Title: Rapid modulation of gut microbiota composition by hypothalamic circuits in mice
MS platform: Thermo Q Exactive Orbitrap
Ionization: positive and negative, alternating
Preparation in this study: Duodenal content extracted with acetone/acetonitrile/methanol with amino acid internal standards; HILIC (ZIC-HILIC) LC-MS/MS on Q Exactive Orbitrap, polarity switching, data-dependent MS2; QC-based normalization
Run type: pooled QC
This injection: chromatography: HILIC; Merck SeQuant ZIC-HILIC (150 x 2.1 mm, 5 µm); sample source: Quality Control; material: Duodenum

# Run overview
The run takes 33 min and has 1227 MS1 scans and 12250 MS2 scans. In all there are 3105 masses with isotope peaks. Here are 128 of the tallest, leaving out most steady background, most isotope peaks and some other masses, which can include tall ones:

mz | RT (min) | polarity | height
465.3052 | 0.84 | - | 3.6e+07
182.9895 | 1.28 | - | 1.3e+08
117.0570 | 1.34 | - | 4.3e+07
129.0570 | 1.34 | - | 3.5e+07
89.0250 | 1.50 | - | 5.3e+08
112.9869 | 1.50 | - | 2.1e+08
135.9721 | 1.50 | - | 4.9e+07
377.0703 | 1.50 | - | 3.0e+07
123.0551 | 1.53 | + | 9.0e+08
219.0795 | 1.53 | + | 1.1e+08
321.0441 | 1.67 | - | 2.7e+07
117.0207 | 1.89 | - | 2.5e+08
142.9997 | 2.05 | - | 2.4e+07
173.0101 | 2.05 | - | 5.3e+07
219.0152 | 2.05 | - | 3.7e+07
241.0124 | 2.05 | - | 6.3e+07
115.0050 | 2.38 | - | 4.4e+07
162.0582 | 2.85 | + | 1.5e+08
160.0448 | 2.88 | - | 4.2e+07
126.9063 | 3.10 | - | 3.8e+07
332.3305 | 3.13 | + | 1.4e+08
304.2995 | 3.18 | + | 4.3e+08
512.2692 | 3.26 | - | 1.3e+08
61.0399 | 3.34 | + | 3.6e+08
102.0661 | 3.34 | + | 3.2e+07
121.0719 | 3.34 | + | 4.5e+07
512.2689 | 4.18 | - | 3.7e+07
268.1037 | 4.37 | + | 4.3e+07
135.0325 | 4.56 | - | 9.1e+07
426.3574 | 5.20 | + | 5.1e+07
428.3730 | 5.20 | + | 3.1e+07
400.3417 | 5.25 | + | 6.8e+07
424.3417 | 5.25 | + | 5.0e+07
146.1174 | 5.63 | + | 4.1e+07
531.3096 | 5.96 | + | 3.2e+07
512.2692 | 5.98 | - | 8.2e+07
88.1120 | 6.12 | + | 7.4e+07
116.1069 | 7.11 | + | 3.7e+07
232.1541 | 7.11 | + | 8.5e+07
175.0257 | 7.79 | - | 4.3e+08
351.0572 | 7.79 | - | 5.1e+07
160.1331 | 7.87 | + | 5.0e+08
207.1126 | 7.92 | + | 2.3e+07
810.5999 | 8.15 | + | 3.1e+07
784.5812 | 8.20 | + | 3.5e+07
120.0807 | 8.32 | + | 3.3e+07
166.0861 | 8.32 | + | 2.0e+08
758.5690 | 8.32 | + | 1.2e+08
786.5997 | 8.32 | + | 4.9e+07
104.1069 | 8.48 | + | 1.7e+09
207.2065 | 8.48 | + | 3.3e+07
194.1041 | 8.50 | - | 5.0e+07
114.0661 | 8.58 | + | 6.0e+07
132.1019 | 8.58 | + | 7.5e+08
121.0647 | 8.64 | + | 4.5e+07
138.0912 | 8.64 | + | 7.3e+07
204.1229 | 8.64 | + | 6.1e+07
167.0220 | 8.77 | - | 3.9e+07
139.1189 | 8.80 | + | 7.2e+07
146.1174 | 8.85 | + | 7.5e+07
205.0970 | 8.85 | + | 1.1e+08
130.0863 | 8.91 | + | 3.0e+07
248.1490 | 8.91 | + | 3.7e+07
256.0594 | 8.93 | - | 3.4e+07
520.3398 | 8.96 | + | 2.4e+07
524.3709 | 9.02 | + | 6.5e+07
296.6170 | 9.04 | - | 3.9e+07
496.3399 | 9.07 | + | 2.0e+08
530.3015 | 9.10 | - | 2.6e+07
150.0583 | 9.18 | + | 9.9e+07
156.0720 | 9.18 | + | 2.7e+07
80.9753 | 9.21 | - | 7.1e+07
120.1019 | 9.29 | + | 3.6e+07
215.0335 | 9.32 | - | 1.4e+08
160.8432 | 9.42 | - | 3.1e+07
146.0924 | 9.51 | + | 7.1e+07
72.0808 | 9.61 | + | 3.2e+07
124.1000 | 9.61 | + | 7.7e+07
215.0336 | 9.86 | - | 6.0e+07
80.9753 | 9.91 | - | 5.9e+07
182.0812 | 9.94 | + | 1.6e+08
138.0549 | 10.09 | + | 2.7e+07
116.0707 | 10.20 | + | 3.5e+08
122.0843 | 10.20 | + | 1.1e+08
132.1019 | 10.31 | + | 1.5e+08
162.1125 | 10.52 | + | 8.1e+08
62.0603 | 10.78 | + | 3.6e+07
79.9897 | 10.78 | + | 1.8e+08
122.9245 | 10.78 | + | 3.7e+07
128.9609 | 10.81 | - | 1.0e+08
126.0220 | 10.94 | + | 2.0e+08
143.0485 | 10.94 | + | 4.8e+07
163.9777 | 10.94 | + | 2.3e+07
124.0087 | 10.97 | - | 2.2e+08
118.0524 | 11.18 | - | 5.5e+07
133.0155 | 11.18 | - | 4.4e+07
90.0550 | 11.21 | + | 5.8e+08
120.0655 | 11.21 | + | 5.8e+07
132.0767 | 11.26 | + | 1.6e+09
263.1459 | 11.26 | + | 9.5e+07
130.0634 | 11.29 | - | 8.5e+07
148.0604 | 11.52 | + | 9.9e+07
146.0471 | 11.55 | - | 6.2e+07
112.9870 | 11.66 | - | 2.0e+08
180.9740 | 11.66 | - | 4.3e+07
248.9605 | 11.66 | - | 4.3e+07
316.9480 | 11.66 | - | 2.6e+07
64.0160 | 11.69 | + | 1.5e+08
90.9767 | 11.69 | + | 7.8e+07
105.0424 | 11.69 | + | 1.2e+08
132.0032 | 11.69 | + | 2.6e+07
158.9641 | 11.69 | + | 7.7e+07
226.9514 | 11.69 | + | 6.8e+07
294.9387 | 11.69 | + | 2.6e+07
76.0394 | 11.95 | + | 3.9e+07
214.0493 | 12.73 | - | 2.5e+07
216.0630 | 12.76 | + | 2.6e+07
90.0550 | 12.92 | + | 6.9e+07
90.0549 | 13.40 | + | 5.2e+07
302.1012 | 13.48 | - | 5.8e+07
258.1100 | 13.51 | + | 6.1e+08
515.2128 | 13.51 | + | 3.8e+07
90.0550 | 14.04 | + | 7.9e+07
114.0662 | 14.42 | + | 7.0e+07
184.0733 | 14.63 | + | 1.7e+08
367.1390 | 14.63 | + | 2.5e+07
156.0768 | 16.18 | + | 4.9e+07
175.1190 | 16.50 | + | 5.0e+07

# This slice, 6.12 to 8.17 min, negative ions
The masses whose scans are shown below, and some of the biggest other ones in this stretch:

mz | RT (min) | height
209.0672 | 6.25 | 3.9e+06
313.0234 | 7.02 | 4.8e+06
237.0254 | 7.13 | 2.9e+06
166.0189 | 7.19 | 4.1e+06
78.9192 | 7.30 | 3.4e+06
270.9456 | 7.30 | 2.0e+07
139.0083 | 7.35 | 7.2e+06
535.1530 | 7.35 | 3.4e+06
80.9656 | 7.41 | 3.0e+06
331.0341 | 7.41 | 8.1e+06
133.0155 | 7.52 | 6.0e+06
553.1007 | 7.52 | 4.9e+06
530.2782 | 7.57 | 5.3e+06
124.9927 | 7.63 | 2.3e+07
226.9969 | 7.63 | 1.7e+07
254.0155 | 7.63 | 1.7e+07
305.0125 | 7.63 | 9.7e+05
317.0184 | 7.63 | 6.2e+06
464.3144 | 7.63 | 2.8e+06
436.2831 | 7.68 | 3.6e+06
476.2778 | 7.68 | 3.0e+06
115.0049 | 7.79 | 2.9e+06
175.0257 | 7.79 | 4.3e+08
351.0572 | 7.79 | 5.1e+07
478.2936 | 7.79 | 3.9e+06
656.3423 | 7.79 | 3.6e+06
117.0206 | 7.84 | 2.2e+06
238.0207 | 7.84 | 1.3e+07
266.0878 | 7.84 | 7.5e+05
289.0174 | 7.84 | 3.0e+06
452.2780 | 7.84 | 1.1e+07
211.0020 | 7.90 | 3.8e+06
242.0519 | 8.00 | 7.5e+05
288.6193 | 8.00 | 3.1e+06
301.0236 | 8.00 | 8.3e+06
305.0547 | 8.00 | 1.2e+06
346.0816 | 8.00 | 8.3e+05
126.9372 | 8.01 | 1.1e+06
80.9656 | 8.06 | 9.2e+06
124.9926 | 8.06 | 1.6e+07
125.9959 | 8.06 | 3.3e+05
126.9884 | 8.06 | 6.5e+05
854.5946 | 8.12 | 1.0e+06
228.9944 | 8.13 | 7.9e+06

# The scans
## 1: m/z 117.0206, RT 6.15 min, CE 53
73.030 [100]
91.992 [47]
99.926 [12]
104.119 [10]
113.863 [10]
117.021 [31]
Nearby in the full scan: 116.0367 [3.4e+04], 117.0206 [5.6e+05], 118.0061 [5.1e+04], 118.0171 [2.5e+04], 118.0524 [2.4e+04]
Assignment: Mass differences fit CO2 to 73.030. Small ions: 73.030 C3H5O2-.

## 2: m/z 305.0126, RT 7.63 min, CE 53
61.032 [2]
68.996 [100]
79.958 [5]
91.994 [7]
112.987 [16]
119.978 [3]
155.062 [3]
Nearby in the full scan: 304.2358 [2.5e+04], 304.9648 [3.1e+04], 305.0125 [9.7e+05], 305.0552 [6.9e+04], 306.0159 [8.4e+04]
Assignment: C8H8F3O9-; most likely C6H8O7 as [M+CF3COO]-. No structure assigned. This ion alone may not settle the call.
Peak formulas, by exact mass: 68.996 CF3-

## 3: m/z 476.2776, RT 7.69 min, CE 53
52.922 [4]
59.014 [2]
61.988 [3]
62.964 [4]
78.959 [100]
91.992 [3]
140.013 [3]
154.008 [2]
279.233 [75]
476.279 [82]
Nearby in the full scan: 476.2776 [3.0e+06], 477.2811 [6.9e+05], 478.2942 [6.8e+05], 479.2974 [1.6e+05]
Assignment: [M-H]- of LPE 18:2, C23H44NO7P (rule-based lipid annotation).
Peak formulas, by exact mass: 78.959 O3P- | 279.233 C18H31O2- | 476.279 C23H43NO7P- (precursor)

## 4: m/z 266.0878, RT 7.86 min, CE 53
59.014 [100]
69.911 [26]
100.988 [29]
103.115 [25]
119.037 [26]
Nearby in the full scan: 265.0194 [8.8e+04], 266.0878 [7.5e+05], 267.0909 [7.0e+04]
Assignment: The ion is C9H16NO8-.
Peak formulas, by exact mass: 59.014 C2H3O2- | 100.988 C3HO4- | 119.037 C7H5NO-•

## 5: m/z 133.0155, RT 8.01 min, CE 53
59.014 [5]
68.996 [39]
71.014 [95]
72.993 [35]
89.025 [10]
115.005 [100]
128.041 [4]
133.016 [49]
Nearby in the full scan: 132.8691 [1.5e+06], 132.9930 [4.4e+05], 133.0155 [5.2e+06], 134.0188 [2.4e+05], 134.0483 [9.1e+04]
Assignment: Best ion formula, uncertain: C5HN4O-. This scan alone may not settle the call.

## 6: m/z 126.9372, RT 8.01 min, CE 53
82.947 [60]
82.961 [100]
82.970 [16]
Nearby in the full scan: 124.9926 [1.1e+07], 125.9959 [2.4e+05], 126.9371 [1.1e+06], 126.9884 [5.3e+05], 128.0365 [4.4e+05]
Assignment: Likely inorganic or metal-containing ion.

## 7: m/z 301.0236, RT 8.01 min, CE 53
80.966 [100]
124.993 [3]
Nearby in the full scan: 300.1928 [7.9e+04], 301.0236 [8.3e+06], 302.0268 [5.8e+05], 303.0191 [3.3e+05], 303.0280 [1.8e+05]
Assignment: C8H13O10S-; most likely C8H14O10S as [M-H]-. No structure assigned.
Peak formulas, by exact mass: 80.966 HO3S-

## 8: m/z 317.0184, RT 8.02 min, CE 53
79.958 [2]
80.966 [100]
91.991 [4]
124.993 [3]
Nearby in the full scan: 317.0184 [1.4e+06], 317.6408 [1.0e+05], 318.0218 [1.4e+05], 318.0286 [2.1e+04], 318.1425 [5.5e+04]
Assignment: Best ion formula, uncertain: C8H13O11S-. This scan alone may not settle the call.
Peak formulas, by exact mass: 80.966 HO3S-

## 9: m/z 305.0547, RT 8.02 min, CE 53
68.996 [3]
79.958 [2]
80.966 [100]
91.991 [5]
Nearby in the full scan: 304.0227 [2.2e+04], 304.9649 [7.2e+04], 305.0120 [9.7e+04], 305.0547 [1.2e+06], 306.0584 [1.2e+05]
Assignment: Candidate ion formulas, none certain: C8H17O10S-, score 0.50. If right, neutral C8H18O10S, [M-H]-.

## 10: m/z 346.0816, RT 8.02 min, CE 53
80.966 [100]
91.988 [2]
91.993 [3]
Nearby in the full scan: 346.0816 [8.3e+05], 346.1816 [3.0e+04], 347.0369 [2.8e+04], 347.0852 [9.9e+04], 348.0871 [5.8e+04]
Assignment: Unknown.

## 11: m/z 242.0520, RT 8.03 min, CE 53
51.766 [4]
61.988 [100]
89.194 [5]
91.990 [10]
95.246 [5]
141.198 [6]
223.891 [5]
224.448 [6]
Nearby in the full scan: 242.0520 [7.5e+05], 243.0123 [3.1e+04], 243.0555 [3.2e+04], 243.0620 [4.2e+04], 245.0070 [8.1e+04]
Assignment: Best ion formula, uncertain: C6H12NO9-. This scan alone may not settle the call.

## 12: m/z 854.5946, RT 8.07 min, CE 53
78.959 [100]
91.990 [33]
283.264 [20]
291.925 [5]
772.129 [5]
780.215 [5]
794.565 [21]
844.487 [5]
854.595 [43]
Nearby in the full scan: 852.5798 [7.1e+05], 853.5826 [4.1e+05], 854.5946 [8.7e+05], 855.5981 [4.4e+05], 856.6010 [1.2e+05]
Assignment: Best ion formula, uncertain: C47H85NO10P-.
Peak formulas, by exact mass: 78.959 O3P- | 283.264 C18H35O2- | 854.595 C47H85NO10P- (precursor)

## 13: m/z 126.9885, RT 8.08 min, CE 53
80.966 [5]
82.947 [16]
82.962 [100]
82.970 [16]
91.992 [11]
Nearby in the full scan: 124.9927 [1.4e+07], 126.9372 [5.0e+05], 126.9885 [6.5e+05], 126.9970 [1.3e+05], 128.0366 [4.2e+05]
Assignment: Likely inorganic or metal-containing ion. The spectrum may be mixed.

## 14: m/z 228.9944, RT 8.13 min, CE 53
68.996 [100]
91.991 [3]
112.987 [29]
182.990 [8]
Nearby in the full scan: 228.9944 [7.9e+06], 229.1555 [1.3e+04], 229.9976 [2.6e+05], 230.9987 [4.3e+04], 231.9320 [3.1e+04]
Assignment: Best ion formula, uncertain: C4H3F6O4-.
Peak formulas, by exact mass: 68.996 CF3- | 182.990 C3HF6O2- (CH2O2 lost)

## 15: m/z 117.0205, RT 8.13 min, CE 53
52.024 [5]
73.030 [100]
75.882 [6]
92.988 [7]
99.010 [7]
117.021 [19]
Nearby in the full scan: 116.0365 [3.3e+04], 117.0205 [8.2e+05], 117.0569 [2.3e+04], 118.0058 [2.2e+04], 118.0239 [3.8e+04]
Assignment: Best ion formula, uncertain: C5HN4-. This ion alone may not settle the call.

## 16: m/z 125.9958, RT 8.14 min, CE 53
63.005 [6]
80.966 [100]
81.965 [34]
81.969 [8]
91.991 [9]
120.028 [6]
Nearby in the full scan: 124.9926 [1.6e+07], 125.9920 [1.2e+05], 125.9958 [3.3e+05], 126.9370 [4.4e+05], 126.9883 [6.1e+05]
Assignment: Likely inorganic or metal-containing ion.

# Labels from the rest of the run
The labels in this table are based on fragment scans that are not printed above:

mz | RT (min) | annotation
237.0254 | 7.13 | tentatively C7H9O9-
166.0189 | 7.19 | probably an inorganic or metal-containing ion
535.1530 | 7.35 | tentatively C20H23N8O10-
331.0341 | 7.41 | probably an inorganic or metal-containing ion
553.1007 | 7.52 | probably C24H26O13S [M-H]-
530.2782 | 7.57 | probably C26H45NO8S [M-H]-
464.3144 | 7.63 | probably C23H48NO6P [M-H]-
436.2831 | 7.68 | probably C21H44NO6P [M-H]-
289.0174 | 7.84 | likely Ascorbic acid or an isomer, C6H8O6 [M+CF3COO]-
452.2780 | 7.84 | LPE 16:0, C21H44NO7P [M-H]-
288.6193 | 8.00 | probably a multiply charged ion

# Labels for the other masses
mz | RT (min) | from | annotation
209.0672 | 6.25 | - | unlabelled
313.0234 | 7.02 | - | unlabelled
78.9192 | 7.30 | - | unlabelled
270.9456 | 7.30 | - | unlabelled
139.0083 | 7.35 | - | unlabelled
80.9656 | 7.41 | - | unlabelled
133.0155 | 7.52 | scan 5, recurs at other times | tentatively C5HN4O- (perhaps background, or a peak's tail)
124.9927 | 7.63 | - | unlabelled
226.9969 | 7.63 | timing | probably [M+Cl]- of the molecule that gives 305.0125 (C6H8O7)
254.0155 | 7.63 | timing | probably [M+NO3]- of the molecule that gives 305.0125 (C6H8O7)
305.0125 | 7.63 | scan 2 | probably C6H8O7 [M+CF3COO]-
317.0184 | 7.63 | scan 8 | tentatively C8H13O11S-
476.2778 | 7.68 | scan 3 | LPE 18:2, C23H44NO7P [M-H]-
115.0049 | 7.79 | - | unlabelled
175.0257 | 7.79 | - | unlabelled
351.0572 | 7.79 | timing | probably [2M-H]- of the molecule that gives 289.0174 (likely Ascorbic acid or an isomer)
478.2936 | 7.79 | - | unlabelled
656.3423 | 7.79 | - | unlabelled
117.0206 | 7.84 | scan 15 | tentatively C5HN4-
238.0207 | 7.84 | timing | probably [M+NO3]- of the molecule that gives 289.0174 (likely Ascorbic acid or an isomer)
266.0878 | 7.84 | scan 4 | C9H16NO8-
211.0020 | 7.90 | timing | probably [M+Cl]- of the molecule that gives 289.0174 (likely Ascorbic acid or an isomer)
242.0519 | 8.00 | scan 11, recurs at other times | tentatively C6H12NO9- (perhaps background, or a peak's tail)
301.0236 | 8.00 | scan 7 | probably C8H14O10S [M-H]-
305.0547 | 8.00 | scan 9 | unlabelled
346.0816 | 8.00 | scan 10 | unlabelled
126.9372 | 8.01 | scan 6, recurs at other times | probably an inorganic or metal-containing ion (perhaps background, or a peak's tail)
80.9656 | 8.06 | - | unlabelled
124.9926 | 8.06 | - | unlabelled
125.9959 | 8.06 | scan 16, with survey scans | probably an isotope peak of 124.9926
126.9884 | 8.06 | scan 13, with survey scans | probably an isotope peak of 124.9926
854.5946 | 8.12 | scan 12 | tentatively C47H85NO10P-
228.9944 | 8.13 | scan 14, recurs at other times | tentatively C4H3F6O4- (perhaps background, or a peak's tail)

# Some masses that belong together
- At 7.63 min, 3 masses probably come from one molecule, C6H8O7: 305.0125 [M+CF3COO]-, 226.9969 [M+Cl]- and 254.0155 [M+NO3]-.
- At 7.84 min, 4 masses probably come from one molecule, likely Ascorbic acid or an isomer (C6H8O6): 289.0174 [M+CF3COO]-, 211.0020 [M+Cl]-, 238.0207 [M+NO3]- and 351.0572 [2M-H]-.